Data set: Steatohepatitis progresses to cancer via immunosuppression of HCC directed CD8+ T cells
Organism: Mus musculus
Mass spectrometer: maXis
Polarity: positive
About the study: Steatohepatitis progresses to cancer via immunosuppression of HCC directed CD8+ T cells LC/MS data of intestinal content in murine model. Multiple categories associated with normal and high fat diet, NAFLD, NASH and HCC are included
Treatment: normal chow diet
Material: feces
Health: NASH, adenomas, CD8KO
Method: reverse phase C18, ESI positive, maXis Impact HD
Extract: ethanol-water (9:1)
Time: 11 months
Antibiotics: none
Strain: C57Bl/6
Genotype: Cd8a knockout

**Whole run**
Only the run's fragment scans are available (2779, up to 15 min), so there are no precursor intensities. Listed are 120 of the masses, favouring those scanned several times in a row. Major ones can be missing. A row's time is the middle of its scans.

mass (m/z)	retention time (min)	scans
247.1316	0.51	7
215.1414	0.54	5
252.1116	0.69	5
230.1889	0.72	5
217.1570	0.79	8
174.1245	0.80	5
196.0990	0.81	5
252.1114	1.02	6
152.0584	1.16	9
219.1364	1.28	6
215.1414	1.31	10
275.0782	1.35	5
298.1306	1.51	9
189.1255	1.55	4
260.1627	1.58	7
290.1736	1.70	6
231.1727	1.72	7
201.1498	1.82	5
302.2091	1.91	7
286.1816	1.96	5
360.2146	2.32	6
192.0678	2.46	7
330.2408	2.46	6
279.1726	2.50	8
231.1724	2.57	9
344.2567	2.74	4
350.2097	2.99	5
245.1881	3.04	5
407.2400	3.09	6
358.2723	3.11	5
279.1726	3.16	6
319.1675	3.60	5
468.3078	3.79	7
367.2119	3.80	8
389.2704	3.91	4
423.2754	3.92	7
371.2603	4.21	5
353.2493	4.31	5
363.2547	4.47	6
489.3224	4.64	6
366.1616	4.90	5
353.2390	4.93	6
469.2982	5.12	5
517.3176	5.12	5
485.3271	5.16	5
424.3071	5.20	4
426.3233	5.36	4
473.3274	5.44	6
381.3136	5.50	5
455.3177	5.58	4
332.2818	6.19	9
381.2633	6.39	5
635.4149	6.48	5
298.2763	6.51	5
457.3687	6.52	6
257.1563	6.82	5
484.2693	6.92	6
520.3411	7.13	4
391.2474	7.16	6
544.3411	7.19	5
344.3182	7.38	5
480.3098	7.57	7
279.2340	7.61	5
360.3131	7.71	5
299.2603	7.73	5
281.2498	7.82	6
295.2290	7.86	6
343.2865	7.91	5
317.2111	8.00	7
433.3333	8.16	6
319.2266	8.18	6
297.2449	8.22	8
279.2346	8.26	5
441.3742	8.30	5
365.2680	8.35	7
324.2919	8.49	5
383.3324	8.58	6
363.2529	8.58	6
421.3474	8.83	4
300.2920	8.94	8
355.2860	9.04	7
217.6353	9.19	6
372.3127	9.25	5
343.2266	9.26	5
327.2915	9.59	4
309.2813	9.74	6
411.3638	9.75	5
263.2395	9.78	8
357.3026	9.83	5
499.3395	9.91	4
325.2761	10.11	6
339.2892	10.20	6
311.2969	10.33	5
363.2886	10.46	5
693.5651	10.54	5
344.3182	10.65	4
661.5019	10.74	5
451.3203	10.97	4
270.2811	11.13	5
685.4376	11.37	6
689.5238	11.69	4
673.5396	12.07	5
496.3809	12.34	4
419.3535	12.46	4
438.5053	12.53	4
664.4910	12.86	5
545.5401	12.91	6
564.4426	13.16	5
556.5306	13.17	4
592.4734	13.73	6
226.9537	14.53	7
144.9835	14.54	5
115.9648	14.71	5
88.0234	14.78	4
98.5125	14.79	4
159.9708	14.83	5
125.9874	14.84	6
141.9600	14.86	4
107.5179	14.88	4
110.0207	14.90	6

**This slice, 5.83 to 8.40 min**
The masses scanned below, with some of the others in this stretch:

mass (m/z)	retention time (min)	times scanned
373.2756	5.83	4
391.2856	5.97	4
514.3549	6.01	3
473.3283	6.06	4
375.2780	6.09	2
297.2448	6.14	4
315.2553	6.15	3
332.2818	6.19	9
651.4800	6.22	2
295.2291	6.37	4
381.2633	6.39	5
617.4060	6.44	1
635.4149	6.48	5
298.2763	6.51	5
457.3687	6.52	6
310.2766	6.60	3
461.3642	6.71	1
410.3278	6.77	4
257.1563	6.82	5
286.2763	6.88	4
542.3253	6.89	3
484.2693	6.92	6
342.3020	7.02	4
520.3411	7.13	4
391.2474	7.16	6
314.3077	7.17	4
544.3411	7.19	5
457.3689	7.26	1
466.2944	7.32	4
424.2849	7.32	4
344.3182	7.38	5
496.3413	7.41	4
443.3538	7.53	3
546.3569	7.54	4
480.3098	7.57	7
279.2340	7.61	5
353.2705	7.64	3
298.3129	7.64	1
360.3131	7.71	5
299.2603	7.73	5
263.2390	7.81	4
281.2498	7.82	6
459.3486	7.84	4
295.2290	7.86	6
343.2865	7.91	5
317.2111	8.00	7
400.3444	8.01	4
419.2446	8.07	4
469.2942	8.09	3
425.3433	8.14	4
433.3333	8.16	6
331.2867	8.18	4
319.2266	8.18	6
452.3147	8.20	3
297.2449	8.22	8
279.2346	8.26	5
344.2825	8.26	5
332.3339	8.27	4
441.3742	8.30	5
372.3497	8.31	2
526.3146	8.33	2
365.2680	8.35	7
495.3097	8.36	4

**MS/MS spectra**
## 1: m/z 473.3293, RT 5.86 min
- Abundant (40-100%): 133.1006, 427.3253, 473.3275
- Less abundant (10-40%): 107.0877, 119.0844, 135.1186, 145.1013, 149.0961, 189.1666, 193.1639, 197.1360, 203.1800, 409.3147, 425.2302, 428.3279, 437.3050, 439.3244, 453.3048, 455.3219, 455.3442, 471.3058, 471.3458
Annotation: Ion formula probably C29H45O5+.

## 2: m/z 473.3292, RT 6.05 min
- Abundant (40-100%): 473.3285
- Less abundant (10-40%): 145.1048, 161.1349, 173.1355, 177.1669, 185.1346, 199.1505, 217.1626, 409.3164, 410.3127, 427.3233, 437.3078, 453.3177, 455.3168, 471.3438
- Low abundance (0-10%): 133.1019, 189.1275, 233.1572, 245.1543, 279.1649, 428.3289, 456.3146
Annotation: Ion formula C29H45O5+; adduct and structure open. A better scan would help confirm this.

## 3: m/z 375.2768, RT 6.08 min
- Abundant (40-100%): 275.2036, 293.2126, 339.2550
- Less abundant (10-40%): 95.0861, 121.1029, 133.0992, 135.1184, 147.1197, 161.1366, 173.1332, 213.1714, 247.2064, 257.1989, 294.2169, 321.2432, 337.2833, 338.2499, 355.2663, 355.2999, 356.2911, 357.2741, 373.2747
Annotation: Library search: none. Candidate ion formulas, none certain: C20H39O6+ 0.30; C21H35N4O2+ 0.09. Losses from the precursor: 2 H2O to 339.2550. Low-mass fragments fit 173.1332 C13H17+, 135.1184 C10H15+, 121.1029 C9H13+, 95.0861 C7H11+.

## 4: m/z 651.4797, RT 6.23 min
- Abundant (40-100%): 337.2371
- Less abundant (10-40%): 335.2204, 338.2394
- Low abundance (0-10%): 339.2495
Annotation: Ion formula probably C36H68NaO8+. This ion alone may not settle the call.
Peak assignments:
- 335.2204 C18H32NaO4+

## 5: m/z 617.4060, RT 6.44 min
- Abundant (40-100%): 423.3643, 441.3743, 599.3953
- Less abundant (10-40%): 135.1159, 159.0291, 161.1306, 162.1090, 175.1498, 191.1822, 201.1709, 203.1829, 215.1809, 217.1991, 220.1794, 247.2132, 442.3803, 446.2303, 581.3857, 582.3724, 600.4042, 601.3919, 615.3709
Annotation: Ion formula probably C36H57O8+.
Peak assignments:
- 599.3953 C36H55O7+ (H2O lost)
- 581.3857 C36H53O6+ (2 H2O lost)
- 441.3743 C30H49O2+ (C6H8O6 lost)
- 423.3643 C30H47O+ (C6H10O7 lost)
- 215.1809 C16H23+
- 175.1498 C13H19+
- 159.0291 C6H7O5+

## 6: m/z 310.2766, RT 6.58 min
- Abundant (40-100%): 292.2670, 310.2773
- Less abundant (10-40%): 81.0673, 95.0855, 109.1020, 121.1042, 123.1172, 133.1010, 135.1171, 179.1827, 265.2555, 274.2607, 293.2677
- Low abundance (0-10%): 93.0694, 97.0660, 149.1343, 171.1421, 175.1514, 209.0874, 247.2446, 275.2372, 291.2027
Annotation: Ion formula C19H36NO2+; adduct and structure open.
Peak assignments:
- 310.2773 precursor
- 292.2670 C19H34NO+ (H2O lost)
- 275.2372 C19H31O+ (H2O + NH3 lost)
- 265.2555 C18H33O+ (CH3NO lost)
- 247.2446 C18H31+ (CH5NO2 lost)
- 149.1343 C11H17+ (C8H19NO2 lost)
- 135.1171 C10H15+ (C9H21NO2 lost)
- 133.1010 C10H13+
- 123.1172 C9H15+ (C10H21NO2 lost)
- 109.1020 C8H13+
- 97.0660 C6H9O+
- 95.0855 C7H11+
- 93.0694 C7H9+

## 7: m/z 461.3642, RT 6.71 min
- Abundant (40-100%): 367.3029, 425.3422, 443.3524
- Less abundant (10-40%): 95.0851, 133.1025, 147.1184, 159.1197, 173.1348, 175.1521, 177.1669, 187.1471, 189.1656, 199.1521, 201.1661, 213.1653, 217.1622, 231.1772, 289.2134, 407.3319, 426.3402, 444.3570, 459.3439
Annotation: Ion formula C29H49O4+; adduct and structure open.
Peak assignments:
- 443.3524 C29H47O3+ (H2O lost)
- 425.3422 C29H45O2+ (2 H2O lost)
- 407.3319 C29H43O+ (3 H2O lost)
- 367.3029 C26H39O+
- 231.1772 C16H23O+
- 213.1653 C16H21+
- 201.1661 C15H21+
- 189.1656 C14H21+
- 173.1348 C13H17+
- 147.1184 C11H15+
- 133.1025 C10H13+
- 95.0851 C7H11+

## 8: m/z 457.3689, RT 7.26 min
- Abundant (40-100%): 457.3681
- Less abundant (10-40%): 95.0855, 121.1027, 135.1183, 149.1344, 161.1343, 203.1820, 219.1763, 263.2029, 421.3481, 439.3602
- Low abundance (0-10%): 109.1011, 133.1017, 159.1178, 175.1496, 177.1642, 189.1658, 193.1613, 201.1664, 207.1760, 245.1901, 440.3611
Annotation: Level 3: related to the [M+H]+ ion of Soyaspongenol C, CC1(C)C=CC2(C)CCC3(C)C(=CCC4C5(C)CCC(O)C(C)(CO)C5CCC43C)C2C1, with +O (+15.9949 Da). Likely C30H48O3, observed as [M+H]+. The formula is firmer than the structure.
Peak assignments:
- 457.3681 precursor
- 439.3602 C30H47O2+ (H2O lost)
- 263.2029 C17H27O2+ (C13H22O lost)
- 245.1901 C17H25O+
- 219.1763 C15H23O+
- 207.1760 C14H23O+
- 203.1820 C15H23+
- 201.1664 C15H21+
- 193.1613 C13H21O+
- 189.1658 C14H21+
- 177.1642 C13H21+
- 175.1496 C13H19+
- 161.1343 C12H17+
- 159.1178 C12H15+
- 149.1344 C11H17+
- 135.1183 C10H15+
- 133.1017 C10H13+
- 121.1027 C9H13+
- 109.1011 C8H13+
- 95.0855 C7H11+

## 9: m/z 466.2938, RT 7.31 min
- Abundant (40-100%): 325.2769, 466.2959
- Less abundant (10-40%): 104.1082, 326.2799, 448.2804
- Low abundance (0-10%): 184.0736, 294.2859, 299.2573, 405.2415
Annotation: Ion formula C22H45NO7P+; adduct and structure open. Class: Glycerophospholipids.
Peak assignments:
- 466.2959 precursor
- 405.2415 C20H38O6P+ (C2H7NO lost)
- 325.2769 C20H37O3+ (C2H8NO4P lost)
- 299.2573 C18H35O3+ (C4H10NO4P lost)
- 184.0736 C5H15NO4P+
- 104.1082 C5H14NO+

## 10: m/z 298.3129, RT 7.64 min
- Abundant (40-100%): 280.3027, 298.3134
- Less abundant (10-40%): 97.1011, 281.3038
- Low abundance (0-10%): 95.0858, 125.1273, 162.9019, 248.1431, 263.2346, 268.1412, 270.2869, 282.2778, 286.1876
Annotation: Ion C19H40NO+, likely [M+H]+ of C19H39NO; structure open.
Peak assignments:
- 298.3134 precursor
- 280.3027 C19H38N+ (H2O lost)
- 97.1011 C7H13+
- 95.0858 C7H11+

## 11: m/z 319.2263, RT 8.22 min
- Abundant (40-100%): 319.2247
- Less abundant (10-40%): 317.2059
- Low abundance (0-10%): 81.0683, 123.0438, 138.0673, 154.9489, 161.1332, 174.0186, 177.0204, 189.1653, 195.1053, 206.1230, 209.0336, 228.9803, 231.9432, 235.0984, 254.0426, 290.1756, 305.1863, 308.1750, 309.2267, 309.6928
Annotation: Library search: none. No formula scored well. Low-mass fragments fit 161.1332 C12H17+.

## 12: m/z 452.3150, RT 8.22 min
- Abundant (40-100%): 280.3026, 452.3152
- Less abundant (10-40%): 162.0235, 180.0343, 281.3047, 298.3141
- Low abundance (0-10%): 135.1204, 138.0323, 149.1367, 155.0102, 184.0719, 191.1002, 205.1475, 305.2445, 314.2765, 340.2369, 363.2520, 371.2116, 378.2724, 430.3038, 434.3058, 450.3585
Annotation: Ion formula probably C22H47NO6P+.
Peak assignments:
- 452.3152 precursor
- 434.3058 C22H45NO5P+ (H2O lost)
- 298.3141 C19H40NO+ (C3H7O5P lost)
- 280.3026 C19H38N+ (C3H9O6P lost)
- 155.0102 C3H8O5P+
- 138.0323 C3H9NO3P+

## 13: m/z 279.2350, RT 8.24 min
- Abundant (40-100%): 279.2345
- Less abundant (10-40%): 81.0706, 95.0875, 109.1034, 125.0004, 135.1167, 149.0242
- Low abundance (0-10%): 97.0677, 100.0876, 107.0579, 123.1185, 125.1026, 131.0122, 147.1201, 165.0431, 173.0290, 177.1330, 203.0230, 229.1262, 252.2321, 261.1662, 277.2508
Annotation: Ion formula C18H31O2+; adduct and structure open. A better scan would help confirm this.

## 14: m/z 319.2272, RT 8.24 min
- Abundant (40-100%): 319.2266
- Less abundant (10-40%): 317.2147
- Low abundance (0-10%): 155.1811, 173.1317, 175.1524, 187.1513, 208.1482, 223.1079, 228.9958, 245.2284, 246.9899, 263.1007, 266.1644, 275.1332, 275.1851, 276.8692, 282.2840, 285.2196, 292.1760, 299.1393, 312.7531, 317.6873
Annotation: Ion formula C18H32NaO3+; adduct and structure open. This ion alone may not settle the call.

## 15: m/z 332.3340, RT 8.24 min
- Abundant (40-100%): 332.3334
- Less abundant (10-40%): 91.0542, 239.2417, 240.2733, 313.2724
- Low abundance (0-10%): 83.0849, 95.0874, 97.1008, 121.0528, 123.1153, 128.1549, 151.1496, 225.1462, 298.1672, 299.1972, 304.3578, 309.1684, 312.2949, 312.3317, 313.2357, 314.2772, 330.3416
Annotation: Ion formula probably C23H42N+.

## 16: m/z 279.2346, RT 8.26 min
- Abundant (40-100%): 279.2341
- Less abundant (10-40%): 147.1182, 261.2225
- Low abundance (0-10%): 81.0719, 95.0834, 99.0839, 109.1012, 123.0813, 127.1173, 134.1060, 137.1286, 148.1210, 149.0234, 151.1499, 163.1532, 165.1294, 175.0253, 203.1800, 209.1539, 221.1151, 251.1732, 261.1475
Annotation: Ion formula probably C18H31O2+.

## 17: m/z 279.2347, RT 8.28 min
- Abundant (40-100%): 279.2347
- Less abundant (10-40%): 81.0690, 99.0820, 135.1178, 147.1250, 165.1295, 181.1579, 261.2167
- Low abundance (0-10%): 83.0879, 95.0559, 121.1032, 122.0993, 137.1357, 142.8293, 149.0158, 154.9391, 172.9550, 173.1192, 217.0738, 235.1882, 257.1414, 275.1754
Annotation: Ion formula probably C18H31O2+. A better scan would help confirm this.

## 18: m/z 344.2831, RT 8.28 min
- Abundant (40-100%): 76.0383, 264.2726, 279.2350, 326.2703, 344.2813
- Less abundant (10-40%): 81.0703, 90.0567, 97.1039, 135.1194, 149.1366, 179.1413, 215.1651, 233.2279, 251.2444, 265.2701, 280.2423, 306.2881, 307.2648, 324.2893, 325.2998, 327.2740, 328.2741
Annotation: Ion formula probably C19H38NO4+.

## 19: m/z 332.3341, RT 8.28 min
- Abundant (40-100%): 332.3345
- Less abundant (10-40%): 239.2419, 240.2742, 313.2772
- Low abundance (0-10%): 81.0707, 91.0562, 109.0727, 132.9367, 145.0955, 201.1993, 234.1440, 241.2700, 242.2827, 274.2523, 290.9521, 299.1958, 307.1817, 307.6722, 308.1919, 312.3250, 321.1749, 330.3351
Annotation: Ion formula C23H42N+; adduct and structure open. A better scan would help confirm this.

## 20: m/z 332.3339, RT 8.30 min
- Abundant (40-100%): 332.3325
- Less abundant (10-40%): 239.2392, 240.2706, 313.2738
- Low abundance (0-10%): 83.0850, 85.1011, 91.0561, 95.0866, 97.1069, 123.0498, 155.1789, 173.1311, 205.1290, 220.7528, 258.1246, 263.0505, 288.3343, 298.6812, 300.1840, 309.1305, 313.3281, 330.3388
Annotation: [M]+ of C23H42N; a weak lead is Benzyl-dimethyl-tetradecylammonium, CCCCCCCCCCCCCC[N+](C)(C)Cc1ccccc1 or something close to it.

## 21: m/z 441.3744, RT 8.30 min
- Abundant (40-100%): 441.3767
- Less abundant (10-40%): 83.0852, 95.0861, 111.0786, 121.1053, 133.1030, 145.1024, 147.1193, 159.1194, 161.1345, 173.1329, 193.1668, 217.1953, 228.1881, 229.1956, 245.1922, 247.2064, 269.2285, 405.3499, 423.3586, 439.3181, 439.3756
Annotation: Ion formula C30H49O2+; adduct and structure open.

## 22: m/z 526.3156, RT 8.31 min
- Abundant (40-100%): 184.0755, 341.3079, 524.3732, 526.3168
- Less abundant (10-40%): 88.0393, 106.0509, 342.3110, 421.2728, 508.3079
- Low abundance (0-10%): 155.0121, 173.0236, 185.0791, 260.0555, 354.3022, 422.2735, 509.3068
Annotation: Tentatively the lipid LPS 18:0 (C24H48NO9P, [M+H]+).
Peak assignments:
- 526.3168 precursor
- 508.3079 C24H47NO8P+ (H2O lost)
- 421.2728 C21H42O6P+ (C3H7NO3 lost)
- 354.3022 C21H40NO3+ (C3H9O6P lost)
- 341.3079 C21H41O3+ (C3H8NO6P lost)
- 155.0121 C3H8O5P+
- 106.0509 C3H8NO3+
- 88.0393 C3H6NO2+

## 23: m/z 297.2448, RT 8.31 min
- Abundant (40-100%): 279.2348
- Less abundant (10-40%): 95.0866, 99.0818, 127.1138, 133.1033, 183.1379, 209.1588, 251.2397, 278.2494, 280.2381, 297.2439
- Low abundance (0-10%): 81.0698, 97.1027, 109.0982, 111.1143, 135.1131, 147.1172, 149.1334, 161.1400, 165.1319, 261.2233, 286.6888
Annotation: Ion C18H33O3+, likely [M+H]+ of C18H32O3; structure open.
Peak assignments:
- 297.2439 precursor
- 279.2348 C18H31O2+ (H2O lost)
- 261.2233 C18H29O+ (2 H2O lost)
- 251.2397 C17H31O+ (CH2O2 lost)
- 183.1379 C11H19O2+ (C7H14O lost)
- 149.1334 C11H17+ (C7H16O3 lost)
- 147.1172 C11H15+
- 99.0818 C6H11O+ (C12H22O2 lost)
- 97.1027 C7H13+
- 95.0866 C7H11+
- 81.0698 C6H9+

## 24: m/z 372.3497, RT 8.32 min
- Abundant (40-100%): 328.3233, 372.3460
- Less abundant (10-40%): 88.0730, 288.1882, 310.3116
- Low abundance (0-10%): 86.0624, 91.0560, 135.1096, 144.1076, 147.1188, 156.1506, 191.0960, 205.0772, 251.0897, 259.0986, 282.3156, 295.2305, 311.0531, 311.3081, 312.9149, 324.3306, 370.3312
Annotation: Ion formula probably C22H46NO3+.
Peak assignments:
- 372.3460 precursor
- 328.3233 C20H42NO2+ (C2H4O lost)
- 310.3116 C20H40NO+ (C2H6O2 lost)
- 282.3156 C19H40N+ (C3H6O3 lost)
- 147.1188 C11H15+
- 91.0560 C7H7+

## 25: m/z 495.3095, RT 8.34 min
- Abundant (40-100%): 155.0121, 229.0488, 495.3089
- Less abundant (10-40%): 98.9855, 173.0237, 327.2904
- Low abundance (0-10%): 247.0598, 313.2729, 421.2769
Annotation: Probably LPG O-18:2, C24H47O8P, as [M+H]+.
Peak assignments:
- 495.3089 precursor
- 421.2769 C21H42O6P+ (C3H6O2 lost)
- 327.2904 C20H39O3+ (C4H9O5P lost)
- 313.2729 C19H37O3+ (C5H11O5P lost)
- 229.0488 C6H14O7P+
- 155.0121 C3H8O5P+
- 98.9855 H4O4P+

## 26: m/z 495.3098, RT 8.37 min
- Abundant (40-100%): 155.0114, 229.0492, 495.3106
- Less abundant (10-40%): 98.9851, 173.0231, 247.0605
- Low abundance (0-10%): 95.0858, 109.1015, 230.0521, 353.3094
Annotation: Probably LPG O-18:2, C24H47O8P, as [M+H]+.
Peak assignments:
- 495.3106 precursor
- 353.3094 C22H41O3+ (C2H7O5P lost)
- 155.0114 C3H8O5P+
- 109.1015 C8H13+
- 98.9851 H4O4P+
- 95.0858 C7H11+

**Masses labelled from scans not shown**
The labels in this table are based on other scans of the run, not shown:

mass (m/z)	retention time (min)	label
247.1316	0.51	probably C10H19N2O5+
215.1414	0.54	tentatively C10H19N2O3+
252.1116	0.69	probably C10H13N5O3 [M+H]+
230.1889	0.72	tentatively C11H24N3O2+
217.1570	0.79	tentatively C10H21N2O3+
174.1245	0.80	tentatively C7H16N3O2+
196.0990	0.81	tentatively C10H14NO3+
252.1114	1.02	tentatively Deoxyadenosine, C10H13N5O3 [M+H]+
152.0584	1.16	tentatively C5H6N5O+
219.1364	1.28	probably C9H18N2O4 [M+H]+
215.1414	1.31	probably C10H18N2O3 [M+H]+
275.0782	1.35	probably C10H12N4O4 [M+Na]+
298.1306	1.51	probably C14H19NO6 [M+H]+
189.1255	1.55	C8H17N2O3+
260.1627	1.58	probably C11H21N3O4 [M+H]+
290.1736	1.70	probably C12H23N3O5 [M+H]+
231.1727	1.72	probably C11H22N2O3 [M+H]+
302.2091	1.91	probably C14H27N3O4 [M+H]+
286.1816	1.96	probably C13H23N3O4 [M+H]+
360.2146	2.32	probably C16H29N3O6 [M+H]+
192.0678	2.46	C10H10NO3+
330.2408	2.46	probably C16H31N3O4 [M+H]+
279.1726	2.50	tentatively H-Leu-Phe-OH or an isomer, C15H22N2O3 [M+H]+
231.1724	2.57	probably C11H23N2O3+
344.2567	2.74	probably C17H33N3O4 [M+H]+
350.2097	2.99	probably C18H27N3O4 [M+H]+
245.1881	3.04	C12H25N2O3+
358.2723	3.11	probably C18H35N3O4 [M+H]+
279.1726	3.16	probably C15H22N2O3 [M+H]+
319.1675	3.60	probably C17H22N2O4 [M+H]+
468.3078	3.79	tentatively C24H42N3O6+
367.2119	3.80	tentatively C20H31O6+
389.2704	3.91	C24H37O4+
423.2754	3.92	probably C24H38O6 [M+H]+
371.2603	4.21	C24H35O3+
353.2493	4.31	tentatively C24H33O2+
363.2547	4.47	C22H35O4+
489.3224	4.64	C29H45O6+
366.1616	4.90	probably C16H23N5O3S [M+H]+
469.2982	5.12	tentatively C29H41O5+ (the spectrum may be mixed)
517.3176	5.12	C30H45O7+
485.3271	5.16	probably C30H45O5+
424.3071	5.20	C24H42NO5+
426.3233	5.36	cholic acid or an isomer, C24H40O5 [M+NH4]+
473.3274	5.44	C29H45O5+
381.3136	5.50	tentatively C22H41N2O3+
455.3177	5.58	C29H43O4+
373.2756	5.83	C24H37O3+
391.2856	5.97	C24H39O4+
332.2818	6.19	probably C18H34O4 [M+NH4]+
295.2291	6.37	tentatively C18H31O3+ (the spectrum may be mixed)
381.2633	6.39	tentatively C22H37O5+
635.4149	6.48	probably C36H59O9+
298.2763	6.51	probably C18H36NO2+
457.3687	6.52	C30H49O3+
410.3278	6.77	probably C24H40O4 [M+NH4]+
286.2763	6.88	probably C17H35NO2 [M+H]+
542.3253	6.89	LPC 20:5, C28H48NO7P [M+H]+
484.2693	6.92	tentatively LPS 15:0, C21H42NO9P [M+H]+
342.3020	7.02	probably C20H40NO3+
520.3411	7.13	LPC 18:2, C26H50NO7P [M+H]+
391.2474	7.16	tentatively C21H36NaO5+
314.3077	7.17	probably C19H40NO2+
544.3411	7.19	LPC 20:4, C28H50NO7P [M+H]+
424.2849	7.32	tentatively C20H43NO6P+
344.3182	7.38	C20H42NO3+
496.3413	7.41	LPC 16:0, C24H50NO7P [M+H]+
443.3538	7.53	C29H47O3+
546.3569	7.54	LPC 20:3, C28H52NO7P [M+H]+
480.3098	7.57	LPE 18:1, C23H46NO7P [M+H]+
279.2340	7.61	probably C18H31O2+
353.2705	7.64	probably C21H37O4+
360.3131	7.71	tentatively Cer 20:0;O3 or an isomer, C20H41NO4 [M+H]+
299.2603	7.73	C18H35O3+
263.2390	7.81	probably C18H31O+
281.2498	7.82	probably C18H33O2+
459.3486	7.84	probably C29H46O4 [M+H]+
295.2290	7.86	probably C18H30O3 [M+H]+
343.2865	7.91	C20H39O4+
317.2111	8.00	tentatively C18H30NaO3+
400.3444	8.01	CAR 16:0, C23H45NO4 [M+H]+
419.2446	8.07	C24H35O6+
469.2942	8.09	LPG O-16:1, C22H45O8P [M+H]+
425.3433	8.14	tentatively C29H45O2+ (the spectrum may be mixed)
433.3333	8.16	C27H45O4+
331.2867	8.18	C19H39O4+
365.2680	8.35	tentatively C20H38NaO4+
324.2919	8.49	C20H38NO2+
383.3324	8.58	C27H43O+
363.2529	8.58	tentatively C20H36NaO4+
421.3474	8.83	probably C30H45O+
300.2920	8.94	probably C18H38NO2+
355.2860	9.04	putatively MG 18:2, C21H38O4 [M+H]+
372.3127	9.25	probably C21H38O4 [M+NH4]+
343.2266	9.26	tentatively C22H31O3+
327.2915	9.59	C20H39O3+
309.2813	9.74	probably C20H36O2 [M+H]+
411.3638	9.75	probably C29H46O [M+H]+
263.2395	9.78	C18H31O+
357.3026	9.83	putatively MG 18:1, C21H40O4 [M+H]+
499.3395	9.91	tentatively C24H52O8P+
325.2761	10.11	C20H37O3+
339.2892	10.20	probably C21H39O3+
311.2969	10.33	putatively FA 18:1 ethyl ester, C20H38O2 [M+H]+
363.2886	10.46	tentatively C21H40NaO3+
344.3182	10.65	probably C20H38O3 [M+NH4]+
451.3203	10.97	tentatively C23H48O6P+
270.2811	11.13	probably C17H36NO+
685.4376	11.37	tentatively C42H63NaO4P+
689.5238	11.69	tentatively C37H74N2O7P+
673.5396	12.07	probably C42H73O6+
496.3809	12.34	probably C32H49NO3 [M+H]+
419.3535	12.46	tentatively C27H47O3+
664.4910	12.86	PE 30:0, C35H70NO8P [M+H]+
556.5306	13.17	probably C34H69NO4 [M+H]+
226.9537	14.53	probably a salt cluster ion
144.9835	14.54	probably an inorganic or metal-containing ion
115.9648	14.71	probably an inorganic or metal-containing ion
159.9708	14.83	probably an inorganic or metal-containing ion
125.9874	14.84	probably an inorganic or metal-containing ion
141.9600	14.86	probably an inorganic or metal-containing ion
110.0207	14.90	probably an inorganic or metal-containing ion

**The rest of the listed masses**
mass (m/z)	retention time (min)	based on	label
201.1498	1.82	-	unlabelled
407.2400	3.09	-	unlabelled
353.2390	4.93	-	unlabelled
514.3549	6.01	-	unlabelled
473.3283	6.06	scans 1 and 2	tentatively C29H45O5+
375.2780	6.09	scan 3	unlabelled
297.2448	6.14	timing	probably [M+H-H2O]+ of the molecule that gives 332.2818 (C18H34O4)
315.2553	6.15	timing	probably [M+H]+ of the molecule that gives 332.2818 (C18H34O4)
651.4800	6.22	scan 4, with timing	probably [2M+Na]+ of the molecule that gives 332.2818 (C18H34O4)
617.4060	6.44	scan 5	tentatively C36H57O8+
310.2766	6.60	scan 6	C19H36NO2+
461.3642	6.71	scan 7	C29H49O4+
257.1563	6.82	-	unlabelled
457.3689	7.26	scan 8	probably C30H48O3 [M+H]+
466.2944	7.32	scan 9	C22H45NO7P+
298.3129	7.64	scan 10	probably C19H39NO [M+H]+
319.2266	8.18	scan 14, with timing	probably [M+Na]+ of the molecule that gives 297.2449 (C18H32O3)
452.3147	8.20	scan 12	tentatively C22H47NO6P+
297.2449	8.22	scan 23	probably C18H32O3 [M+H]+
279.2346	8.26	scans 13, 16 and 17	probably C18H31O2+
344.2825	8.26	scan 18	tentatively C19H38NO4+
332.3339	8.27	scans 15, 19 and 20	tentatively Benzyl-dimethyl-tetradecylammonium or an isomer, C23H42N [M]+, usually a lab contaminant
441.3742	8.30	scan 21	probably C30H49O2+
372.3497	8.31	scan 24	tentatively C22H46NO3+
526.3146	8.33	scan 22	tentatively LPS 18:0, C24H48NO9P [M+H]+
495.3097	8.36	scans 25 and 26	likely LPG O-18:2, C24H47O8P [M+H]+
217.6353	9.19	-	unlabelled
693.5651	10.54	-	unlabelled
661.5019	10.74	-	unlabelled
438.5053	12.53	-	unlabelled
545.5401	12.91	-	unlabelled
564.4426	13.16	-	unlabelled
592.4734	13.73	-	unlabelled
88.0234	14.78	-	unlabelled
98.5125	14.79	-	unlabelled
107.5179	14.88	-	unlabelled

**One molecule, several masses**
- At 6.19 min, 4 masses probably come from one molecule, C18H34O4: 332.2818 [M+NH4]+, 315.2553 [M+H]+, 297.2448 [M+H-H2O]+ and 651.4800 [2M+Na]+.
- At 8.22 min, 2 masses probably come from one molecule, C18H32O3: 297.2449 [M+H]+ and 319.2266 [M+Na]+.